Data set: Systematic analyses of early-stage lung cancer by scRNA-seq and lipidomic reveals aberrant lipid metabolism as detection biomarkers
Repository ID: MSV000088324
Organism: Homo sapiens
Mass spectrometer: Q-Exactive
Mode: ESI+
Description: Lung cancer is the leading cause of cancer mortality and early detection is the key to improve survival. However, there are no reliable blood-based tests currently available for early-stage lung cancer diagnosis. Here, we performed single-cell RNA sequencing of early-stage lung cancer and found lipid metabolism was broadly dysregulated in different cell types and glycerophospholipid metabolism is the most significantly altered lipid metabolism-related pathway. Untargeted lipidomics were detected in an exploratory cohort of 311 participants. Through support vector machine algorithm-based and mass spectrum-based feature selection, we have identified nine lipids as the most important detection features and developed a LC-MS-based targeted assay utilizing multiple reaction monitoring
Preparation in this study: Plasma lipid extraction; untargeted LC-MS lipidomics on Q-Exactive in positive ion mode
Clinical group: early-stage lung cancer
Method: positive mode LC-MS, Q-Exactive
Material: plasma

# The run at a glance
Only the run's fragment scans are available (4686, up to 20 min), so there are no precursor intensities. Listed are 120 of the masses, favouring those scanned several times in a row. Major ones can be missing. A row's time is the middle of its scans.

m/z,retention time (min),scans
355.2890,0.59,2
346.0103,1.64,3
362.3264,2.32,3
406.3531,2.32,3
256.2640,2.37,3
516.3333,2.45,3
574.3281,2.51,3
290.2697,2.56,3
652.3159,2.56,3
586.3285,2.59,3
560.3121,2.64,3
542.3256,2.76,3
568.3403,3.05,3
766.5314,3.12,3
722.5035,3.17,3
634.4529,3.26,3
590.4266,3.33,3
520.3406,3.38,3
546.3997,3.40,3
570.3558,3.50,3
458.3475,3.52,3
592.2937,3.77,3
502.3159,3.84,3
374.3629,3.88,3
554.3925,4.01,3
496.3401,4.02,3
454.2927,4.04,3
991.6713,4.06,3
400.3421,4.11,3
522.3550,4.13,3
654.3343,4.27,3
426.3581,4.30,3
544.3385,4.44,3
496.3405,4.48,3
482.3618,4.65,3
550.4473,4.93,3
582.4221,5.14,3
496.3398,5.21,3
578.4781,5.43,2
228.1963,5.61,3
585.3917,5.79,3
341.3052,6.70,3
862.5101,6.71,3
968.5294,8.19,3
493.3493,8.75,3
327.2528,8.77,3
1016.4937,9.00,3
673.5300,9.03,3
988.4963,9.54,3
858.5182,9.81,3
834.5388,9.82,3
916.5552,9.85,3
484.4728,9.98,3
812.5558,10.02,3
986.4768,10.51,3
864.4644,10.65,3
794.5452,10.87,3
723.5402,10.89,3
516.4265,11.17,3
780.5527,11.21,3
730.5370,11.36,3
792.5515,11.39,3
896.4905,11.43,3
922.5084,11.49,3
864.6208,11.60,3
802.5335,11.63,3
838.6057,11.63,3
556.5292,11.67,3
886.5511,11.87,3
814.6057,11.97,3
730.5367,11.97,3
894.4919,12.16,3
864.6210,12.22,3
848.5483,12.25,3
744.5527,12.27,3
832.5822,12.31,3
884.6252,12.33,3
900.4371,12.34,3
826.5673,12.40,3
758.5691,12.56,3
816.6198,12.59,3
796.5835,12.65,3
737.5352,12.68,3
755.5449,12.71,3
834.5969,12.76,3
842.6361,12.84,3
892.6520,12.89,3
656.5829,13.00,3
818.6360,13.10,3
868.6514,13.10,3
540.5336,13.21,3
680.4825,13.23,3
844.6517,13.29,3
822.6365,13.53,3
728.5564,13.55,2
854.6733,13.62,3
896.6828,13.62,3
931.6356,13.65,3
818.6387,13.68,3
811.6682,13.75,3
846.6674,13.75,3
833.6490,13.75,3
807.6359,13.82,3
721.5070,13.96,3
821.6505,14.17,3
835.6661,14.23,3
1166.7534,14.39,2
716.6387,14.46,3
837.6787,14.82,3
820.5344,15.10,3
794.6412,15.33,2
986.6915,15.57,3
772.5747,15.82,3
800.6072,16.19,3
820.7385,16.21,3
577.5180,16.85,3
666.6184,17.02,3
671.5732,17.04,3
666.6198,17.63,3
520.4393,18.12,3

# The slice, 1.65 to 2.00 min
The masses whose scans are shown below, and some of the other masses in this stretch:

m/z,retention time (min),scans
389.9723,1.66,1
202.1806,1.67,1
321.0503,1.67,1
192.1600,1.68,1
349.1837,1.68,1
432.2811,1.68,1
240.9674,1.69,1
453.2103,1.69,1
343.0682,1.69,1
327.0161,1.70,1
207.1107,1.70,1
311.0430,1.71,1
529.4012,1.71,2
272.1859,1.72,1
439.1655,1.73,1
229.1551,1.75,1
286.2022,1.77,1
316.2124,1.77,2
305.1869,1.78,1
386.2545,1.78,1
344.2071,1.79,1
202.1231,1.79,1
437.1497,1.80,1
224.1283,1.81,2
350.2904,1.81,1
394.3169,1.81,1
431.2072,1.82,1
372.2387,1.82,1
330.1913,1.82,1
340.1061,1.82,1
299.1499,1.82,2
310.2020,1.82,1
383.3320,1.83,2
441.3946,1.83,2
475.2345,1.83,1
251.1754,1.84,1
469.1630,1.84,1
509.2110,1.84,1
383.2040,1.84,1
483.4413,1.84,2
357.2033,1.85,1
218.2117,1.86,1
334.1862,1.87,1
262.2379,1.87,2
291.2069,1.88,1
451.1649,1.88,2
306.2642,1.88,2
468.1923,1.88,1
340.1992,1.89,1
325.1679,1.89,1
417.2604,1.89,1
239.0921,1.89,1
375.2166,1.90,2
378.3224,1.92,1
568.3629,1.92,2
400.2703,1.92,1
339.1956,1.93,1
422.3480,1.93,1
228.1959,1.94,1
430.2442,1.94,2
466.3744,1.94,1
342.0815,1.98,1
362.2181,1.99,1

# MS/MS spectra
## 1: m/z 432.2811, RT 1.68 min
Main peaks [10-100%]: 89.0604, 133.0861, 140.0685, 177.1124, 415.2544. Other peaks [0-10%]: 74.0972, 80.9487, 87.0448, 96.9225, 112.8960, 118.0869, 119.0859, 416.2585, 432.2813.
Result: Likely Nonaethylene glycol, OCCOCCOCCOCCOCCOCCOCCOCCOCCO (C18H38O10, [M+NH4]+). This scan alone may not settle the call.
Possible structures for C18H38O10 [M+NH4]+ (probability):
0.81 Nonaethylene glycol, OCCOCCOCCOCCOCCOCCOCCOCCOCCO
0.19 something else
Peak assignments:
432.2813 C18H42NO10+ precursor
415.2544 C18H39O10+ loss of NH3
177.1124 C8H17O4+ from *CCOCCOCCOCCO
133.0861 C6H13O3+ from *CCOCCOCCO
89.0604 C4H9O2+ from *CCOCCO
87.0448 C4H7O2+

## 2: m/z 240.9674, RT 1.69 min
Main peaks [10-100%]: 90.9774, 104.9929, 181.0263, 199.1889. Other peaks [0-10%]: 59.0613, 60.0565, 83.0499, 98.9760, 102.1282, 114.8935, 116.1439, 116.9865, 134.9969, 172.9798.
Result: Likely salt cluster ion: C4H5O6Na4+.

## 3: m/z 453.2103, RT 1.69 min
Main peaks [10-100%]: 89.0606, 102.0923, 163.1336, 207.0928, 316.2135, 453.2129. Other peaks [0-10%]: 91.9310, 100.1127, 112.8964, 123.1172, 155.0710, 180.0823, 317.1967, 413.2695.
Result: Appears at about the same time as scan 1, and the two masses fit one molecule, C18H38O10, as [M+NH4]+ there and [M+K]+ here. That would make the ion C18H38KO10+.

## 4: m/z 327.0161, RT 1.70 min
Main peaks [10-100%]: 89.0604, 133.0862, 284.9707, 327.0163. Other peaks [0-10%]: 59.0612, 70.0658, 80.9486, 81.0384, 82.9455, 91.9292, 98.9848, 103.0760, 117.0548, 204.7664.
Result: Neutral losses: C3H6 to 284.9707. Small ions: 117.0548 C5H9O3+, 89.0604 C4H9O2+, 70.0658 C4H8N+, 59.0612 C2H7N2+. Often a marker: 89.0604 (polyethylene glycol unit); isomers are possible.

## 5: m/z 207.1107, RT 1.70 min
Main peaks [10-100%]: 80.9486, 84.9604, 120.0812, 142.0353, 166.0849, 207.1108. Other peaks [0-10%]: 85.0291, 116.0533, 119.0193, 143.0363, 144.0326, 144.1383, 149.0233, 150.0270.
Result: Small ions: 85.0291 C4H5O2+.

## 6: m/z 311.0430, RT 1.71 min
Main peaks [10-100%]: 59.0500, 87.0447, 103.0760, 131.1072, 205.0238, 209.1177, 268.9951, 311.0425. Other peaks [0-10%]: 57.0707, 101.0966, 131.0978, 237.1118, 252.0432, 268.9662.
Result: Small ions: 87.0447 C4H7O2+, 59.0500 C3H7O+. Candidate ion formulas, none certain: C12H12N2O6P+ 0.38.

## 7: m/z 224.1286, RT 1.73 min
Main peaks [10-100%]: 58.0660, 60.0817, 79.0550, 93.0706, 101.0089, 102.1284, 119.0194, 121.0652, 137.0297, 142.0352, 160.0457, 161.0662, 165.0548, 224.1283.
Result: Ion formula probably C12H18NO3+. This scan alone may not settle the call.

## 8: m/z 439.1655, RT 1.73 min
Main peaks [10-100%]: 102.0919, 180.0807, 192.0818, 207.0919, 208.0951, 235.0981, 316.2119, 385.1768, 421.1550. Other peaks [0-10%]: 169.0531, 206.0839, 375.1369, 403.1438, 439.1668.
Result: [M+H]+ of C22H23ClN6O2; a weak lead is CC(O)CCc1nc(Cl)c(CO)n1Cc1ccc(-c2ccccc2-c2nn[nH]n2)cc1 or something close to it.
Possible structures for C22H23ClN6O2 [M+H]+ (probability):
0.41 CC(O)CCc1nc(Cl)c(CO)n1Cc1ccc(-c2ccccc2-c2nn[nH]n2)cc1
0.06 CCCC(O)c1nc(Cl)c(CO)n1Cc1ccc(-c2ccccc2-c2nn[nH]n2)cc1
0.53 something else
Peak assignments:
439.1668 C22H24ClN6O2+ precursor
421.1550 C22H22ClN6O+ loss of H2O
403.1438 C22H20ClN6+ loss of 2 H2O
385.1768 C22H21N6O+
192.0818 C14H10N+
169.0531 C8H10ClN2+
102.0919 C5H12NO+

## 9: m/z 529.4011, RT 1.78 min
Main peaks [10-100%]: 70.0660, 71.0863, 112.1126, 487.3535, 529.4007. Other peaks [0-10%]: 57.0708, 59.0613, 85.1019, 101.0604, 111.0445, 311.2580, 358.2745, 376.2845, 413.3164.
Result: C32H53N2O4+; most likely C32H53N2O4 as [M]+. No structure assigned.
Peak assignments:
529.4007 C32H53N2O4+ precursor
487.3535 C29H47N2O4+ loss of C3H6
413.3164 C26H41N2O2+
376.2845 C23H38NO3+
358.2745 C23H36NO2+
311.2580 C19H35O3+
112.1126 C7H14N+
111.0445 C6H7O2+
101.0604 C5H9O2+
85.1019 C6H13+
71.0863 C5H11+
70.0660 C4H8N+
59.0613 C2H7N2+
57.0708 C4H9+

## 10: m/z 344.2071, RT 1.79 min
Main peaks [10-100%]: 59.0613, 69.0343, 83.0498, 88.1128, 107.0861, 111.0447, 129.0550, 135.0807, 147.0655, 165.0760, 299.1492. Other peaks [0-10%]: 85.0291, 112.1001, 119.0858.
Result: Ion formula probably C17H30NO6+.
Peak assignments:
299.1492 C15H23O6+ loss of C2H7N
165.0760 C6H13O5+
147.0655 C6H11O4+
135.0807 C9H11O+
129.0550 C6H9O3+
119.0858 C9H11+
111.0447 C6H7O2+
107.0861 C8H11+
85.0291 C4H5O2+
83.0498 C5H7O+
69.0343 C4H5O+

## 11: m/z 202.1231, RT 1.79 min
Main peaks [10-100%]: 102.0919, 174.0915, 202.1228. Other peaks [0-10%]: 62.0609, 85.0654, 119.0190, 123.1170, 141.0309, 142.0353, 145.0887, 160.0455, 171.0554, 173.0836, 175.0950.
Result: Ion formula probably C13H16NO+. This scan alone may not settle the call.
Possible structures for C13H15NO [M+H]+ (probability):
0.33 6-ethoxy-2,4-dimethylquinoline, CCOc1ccc2nc(C)cc(C)c2c1
0.67 something else
Peak assignments:
202.1228 C13H16NO+ precursor
174.0915 C11H12NO+ loss of C2H4
102.0919 C5H12NO+
62.0609 C2H8NO+

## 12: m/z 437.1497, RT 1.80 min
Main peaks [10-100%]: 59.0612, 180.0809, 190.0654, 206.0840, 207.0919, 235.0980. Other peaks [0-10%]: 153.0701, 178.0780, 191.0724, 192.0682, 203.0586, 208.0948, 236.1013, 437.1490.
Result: Putatively Losartan carboxylic acid (C22H21ClN6O2, [M+H]+): CCCCc1nc(Cl)c(C(=O)O)n1Cc1ccc(-c2ccccc2-c2nn[nH]n2)cc1.
Peak assignments:
437.1490 C22H22ClN6O2+ precursor
190.0654 C14H8N+
153.0701 C12H9+

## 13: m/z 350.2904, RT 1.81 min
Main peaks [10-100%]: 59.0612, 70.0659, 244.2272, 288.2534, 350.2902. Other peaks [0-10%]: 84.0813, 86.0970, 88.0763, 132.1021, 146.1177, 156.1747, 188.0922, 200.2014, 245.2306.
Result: C18H40NO5+; most likely C18H39NO5 as [M+H]+. No structure assigned.
Possible structures for C18H39NO5 [M+H]+ (probability):
0.12 CCCCCCCCN(CCOCCO)CCOCCOCCO (in silico)
0.06 CCCCCCCCN(CCO)CCOCCOCCOCCO
0.82 something else
Peak assignments:
350.2902 C18H40NO5+ precursor
288.2534 C16H34NO3+ loss of C2H6O2
244.2272 C14H30NO2+
200.2014 C12H26NO+
156.1747 C10H22N+
146.1177 C7H16NO2+
132.1021 C6H14NO2+
88.0763 C4H10NO+
86.0970 C5H12N+
84.0813 C5H10N+
70.0659 C4H8N+

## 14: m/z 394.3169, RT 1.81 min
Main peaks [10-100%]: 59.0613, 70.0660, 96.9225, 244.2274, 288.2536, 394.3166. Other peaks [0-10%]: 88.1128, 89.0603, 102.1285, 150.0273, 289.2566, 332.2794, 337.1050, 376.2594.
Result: C20H44NO6+; most likely C20H43NO6 as [M+H]+. No structure assigned.

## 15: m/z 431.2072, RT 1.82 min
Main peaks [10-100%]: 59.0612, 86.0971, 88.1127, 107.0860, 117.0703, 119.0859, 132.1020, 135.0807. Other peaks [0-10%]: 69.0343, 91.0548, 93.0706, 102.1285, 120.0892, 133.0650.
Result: Small ions: 119.0859 C9H11+, 117.0703 C9H9+, 107.0860 C8H11+, 91.0548 C7H7+, 88.1127 C5H14N+, 86.0971 C5H12N+, 59.0612 C2H7N2+. Often a marker: 86.0971 (leucine or isoleucine immonium); isomers are possible. Candidate ion formulas, none certain: C25H27N4O3+ 0.20.

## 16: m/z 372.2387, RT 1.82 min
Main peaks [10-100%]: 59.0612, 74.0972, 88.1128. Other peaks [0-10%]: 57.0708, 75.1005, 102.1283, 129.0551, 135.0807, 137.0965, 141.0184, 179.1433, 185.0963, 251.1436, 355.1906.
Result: Small ions: 88.1128 C5H14N+, 74.0972 C4H12N+, 59.0612 C2H7N2+, 57.0708 C4H9+.

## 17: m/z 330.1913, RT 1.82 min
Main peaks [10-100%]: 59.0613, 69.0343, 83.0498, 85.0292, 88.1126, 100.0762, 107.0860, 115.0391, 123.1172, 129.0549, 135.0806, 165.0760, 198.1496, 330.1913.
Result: Ion formula probably C16H28NO6+.
Peak assignments:
330.1913 C16H28NO6+ precursor
198.1496 C11H20NO2+
165.0760 C6H13O5+
135.0806 C9H11O+
129.0549 C6H9O3+
123.1172 C9H15+
115.0391 C5H7O3+
107.0860 C8H11+
100.0762 C5H10NO+
88.1126 C5H14N+
85.0292 C4H5O2+
83.0498 C5H7O+
69.0343 C4H5O+

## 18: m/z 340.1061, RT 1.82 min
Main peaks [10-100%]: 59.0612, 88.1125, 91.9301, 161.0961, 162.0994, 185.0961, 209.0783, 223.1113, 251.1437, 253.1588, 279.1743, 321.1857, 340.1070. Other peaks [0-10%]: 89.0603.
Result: Small ions: 89.0603 C4H9O2+, 88.1125 C5H14N+, 59.0612 C2H7N2+.

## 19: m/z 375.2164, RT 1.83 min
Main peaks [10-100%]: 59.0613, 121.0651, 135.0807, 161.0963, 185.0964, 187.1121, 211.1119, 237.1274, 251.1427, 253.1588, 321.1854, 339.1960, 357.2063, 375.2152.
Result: Putatively methylprednisolone (C22H30O5, [M+H]+): CC1CC2C(C(O)CC3(C)C2CCC3(O)C(=O)CO)C2(C)C=CC(=O)C=C12 Ambiguous: CC1=C2CC(=O)C=CC2(C)C2C(O)CC3(C)C(CCC3(O)C(=O)CO)C2C1 fits too.
Peak assignments:
375.2152 C22H31O5+ precursor
357.2063 C22H29O4+ loss of H2O
339.1960 C22H27O3+ loss of 2 H2O
321.1854 C22H25O2+ loss of 3 H2O
253.1588 C18H21O+
211.1119 C15H15O+
187.1121 C13H15O+
185.0964 C13H13O+
161.0963 C11H13O+
135.0807 C9H11O+
121.0651 C8H9O+

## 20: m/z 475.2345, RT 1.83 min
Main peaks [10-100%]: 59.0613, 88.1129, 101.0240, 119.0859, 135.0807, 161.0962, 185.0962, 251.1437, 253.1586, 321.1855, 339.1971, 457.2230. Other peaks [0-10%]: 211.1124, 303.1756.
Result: Tentatively Methylprednisolone hemisuccinate, CC1CC2C(C(O)CC3(C)C2CCC3(O)C(=O)COC(=O)CCC(=O)O)C2(C)C=CC(=O)C=C12 (C26H34O8, [M+H]+). Likely class: Steroids and steroid derivatives.
Possible structures for C26H34O8 [M+H]+ (probability):
0.54 Methylprednisolone hemisuccinate, CC1CC2C(C(O)CC3(C)C2CCC3(O)C(=O)COC(=O)CCC(=O)O)C2(C)C=CC(=O)C=C12
0.10 CC1CC2C(C(OC(=O)CCC(=O)O)CC3(C)C2CCC3(O)C(=O)CO)C2(C)C=CC(=O)C=C12
0.09 CC1CC2C(C(O)CC3(C)C2CCC3(OC(=O)CCC(=O)O)C(=O)CO)C2(C)C=CC(=O)C=C12
0.04 CC1=CC(=O)C=C2CCC3C(C(O)CC4(C)C3CCC4(O)C(=O)COC(=O)CCC(=O)O)C12C
0.23 something else
Peak assignments:
457.2230 C26H33O7+ loss of H2O
339.1971 C22H27O3+
321.1855 C22H25O2+
253.1586 C18H21O+
251.1437 C18H19O+
211.1124 C15H15O+
185.0962 C13H13O+
161.0962 C11H13O+
135.0807 C9H11O+
119.0859 C9H11+
101.0240 C4H5O3+

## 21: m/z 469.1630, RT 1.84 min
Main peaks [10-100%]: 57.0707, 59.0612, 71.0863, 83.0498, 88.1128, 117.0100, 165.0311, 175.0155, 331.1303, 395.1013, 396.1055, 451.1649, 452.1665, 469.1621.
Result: Ion formula probably C24H30KO7+. Another ion of the same compound would help confirm this.

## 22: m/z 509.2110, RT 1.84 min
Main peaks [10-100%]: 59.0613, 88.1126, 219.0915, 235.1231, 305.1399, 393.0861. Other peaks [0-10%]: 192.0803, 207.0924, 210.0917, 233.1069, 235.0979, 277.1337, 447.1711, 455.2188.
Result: Small ions: 88.1126 C5H14N+, 59.0613 C2H7N2+.

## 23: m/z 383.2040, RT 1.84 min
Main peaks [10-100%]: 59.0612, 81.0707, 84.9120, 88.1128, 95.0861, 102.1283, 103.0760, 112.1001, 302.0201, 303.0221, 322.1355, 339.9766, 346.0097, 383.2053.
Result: Ion formula probably C18H32NaO7+. This scan alone may not settle the call.

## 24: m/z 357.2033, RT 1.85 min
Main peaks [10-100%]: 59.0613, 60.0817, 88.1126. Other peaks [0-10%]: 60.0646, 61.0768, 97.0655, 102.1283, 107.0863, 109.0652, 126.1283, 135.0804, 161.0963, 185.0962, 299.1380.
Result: Comes out with scan 19, and together they fit one molecule, C22H30O5, as [M+H]+ there and [M+H-H2O]+ here. That would make the ion C22H29O4+.

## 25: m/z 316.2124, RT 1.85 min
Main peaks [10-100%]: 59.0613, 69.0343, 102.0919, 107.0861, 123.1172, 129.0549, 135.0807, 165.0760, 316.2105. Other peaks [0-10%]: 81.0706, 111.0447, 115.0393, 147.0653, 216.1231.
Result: Ion formula probably C16H30NO5+.
Possible structures for C16H29NO5 [M+H]+ (probability):
0.26 COC(=O)CCC(=O)OCCN1C(C)(C)CC(O)CC1(C)C
0.74 something else
Peak assignments:
316.2105 C16H30NO5+ precursor
216.1231 C10H18NO4+
165.0760 C6H13O5+
147.0653 C6H11O4+
135.0807 C9H11O+
129.0549 C6H9O3+
123.1172 C9H15+
115.0393 C5H7O3+
111.0447 C6H7O2+
107.0861 C8H11+
102.0919 C5H12NO+
81.0706 C6H9+
69.0343 C4H5O+

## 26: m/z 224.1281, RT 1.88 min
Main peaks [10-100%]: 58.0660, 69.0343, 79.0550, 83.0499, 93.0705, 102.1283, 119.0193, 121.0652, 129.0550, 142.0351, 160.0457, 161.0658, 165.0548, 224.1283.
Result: Composition C12H18NO3+; not identified further. This scan alone may not settle the call.
Peak assignments:
224.1283 C12H18NO3+ precursor
165.0548 C9H9O3+ loss of C3H9N
129.0550 C6H9O3+ loss of C6H9N
121.0652 C8H9O+
93.0705 C7H9+
83.0499 C5H7O+
79.0550 C6H7+
69.0343 C4H5O+
58.0660 C3H8N+

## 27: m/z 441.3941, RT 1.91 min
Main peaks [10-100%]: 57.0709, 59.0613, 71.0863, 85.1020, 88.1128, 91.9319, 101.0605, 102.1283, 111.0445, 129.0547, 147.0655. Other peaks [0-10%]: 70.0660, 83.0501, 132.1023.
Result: C27H53O4+; most likely C27H52O4 as [M+H]+. No structure assigned. Likely class: Fatty Acyls.
Possible structures for C27H52O4 [M+H]+ (probability):
0.14 CCCCCCCCCCCCCOC(=O)CCCCC(=O)OCCCCCCCC (in silico)
0.86 something else
Peak assignments:
147.0655 C6H11O4+
129.0547 C6H9O3+
111.0445 C6H7O2+
101.0605 C5H9O2+
85.1020 C6H13+
83.0501 C5H7O+
71.0863 C5H11+
57.0709 C4H9+

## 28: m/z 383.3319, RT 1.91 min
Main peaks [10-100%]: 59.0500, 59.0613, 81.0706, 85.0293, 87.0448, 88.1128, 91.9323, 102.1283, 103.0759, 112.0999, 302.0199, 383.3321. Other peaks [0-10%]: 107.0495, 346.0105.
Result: Ion formula probably C27H43O+. This spectrum alone may not be enough to confirm it. Much of the strong signal is not assigned to this ion.

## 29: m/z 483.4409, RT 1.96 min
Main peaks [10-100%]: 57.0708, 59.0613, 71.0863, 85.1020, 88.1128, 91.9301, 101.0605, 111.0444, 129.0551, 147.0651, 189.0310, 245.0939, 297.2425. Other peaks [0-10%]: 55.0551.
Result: C30H59O4+; most likely C30H58O4 as [M+H]+. No structure assigned. Likely class: Fatty Acyls.
Possible structures for C30H58O4 [M+H]+ (probability):
0.24 bis(10-methylundecyl) hexanedioate, CC(C)CCCCCCCCCOC(=O)CCCCC(=O)OCCCCCCCCCC(C)C
0.09 didodecyl hexanedioate, CCCCCCCCCCCCOC(=O)CCCCC(=O)OCCCCCCCCCCCC
0.05 bis(2-ethyldecyl) hexanedioate, CCCCCCCCC(CC)COC(=O)CCCCC(=O)OCC(CC)CCCCCCCC
0.04 bis(2-butyloctyl) hexanedioate, CCCCCCC(CCCC)COC(=O)CCCCC(=O)OCC(CCCC)CCCCCC
0.58 something else
Peak assignments:
297.2425 C18H33O3+
147.0651 C6H11O4+
129.0551 C6H9O3+
111.0444 C6H7O2+
101.0605 C5H9O2+
85.1020 C6H13+
71.0863 C5H11+
57.0708 C4H9+
55.0551 C4H7+

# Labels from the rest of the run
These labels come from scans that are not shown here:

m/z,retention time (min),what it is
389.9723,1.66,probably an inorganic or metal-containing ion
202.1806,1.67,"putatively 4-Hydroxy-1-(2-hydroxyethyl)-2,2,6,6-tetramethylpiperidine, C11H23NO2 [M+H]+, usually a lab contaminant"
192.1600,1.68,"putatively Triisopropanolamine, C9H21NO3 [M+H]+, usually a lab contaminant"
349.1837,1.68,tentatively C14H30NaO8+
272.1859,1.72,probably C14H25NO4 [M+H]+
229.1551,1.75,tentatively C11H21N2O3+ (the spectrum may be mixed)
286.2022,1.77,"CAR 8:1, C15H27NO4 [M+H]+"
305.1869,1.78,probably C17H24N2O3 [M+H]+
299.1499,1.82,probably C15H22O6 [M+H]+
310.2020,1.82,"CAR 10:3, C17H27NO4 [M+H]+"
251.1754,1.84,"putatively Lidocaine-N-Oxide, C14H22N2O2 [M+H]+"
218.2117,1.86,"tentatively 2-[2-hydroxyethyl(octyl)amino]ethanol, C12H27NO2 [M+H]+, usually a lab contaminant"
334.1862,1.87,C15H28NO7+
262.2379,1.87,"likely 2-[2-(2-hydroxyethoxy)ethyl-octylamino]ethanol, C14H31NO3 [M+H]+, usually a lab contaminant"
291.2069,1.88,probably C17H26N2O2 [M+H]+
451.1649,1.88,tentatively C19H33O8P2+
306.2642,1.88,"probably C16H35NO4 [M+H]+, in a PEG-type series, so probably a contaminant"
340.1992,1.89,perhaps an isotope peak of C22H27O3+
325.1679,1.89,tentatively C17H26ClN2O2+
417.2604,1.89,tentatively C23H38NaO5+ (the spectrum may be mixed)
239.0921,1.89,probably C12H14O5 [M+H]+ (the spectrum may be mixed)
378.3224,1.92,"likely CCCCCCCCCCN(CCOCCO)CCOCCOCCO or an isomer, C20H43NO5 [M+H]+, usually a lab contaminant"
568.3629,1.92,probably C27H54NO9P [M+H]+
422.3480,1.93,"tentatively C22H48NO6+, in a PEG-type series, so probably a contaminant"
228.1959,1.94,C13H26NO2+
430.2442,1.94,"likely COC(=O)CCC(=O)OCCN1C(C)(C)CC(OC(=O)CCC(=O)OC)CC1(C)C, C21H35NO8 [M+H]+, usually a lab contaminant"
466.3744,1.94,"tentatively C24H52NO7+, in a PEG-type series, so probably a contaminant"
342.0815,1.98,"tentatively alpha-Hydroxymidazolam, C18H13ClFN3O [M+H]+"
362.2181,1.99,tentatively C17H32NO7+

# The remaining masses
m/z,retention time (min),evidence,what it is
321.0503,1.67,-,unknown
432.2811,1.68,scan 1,"likely Nonaethylene glycol, C18H38O10 [M+NH4]+, usually a lab contaminant"
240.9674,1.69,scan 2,probably a salt cluster ion
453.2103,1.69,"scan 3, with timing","probably [M+K]+ of the molecule that gives 432.2811 (likely Nonaethylene glycol), usually a lab contaminant"
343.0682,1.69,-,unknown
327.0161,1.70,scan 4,unknown
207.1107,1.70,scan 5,unknown
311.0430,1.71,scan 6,unknown
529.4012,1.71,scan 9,probably C32H53N2O4 [M]+
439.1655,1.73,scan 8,"tentatively CC(O)CCc1nc(Cl)c(CO)n1Cc1ccc(-c2ccccc2-c2nn[nH]n2)cc1 or an isomer, C22H23ClN6O2 [M+H]+"
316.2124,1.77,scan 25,tentatively C16H30NO5+
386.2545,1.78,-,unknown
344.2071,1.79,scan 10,tentatively C17H30NO6+
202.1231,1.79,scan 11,tentatively C13H16NO+
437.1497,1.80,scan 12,"putatively Losartan carboxylic acid, C22H21ClN6O2 [M+H]+"
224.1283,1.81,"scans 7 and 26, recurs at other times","tentatively C12H18NO3+ (perhaps background, or a peak's tail)"
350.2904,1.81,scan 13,"probably C18H39NO5 [M+H]+, in a PEG-type series, so probably a contaminant"
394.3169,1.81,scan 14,"probably C20H43NO6 [M+H]+, in a PEG-type series, so probably a contaminant"
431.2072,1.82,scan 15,unknown
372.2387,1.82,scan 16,unknown
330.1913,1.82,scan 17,tentatively C16H28NO6+
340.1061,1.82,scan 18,unknown
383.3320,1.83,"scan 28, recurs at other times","tentatively C27H43O+ (the spectrum may be mixed) (perhaps background, or a peak's tail)"
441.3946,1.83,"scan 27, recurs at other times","probably C27H52O4 [M+H]+ (perhaps background, or a peak's tail)"
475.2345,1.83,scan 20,"tentatively Methylprednisolone hemisuccinate, C26H34O8 [M+H]+"
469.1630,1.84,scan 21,tentatively C24H30KO7+
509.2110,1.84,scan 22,unknown
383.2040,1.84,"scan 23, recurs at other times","tentatively C18H32NaO7+ (perhaps background, or a peak's tail)"
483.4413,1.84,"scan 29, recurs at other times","probably C30H58O4 [M+H]+ (perhaps background, or a peak's tail)"
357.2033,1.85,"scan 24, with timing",probably [M+H-H2O]+ of the molecule that gives 375.2166 (putatively methylprednisolone or an isomer)
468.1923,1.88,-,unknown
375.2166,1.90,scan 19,"putatively methylprednisolone or an isomer, C22H30O5 [M+H]+"
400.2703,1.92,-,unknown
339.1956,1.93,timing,probably [M+H-2H2O]+ of the molecule that gives 375.2166 (putatively methylprednisolone or an isomer)

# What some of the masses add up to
- At 1.68 min, 2 masses probably come from one molecule, likely Nonaethylene glycol (C18H38O10), usually a lab contaminant: 432.2811 [M+NH4]+ and 453.2103 [M+K]+.
- At 1.90 min, 3 masses probably come from one molecule, putatively methylprednisolone or an isomer (C22H30O5): 375.2166 [M+H]+, 357.2033 [M+H-H2O]+ and 339.1956 [M+H-2H2O]+.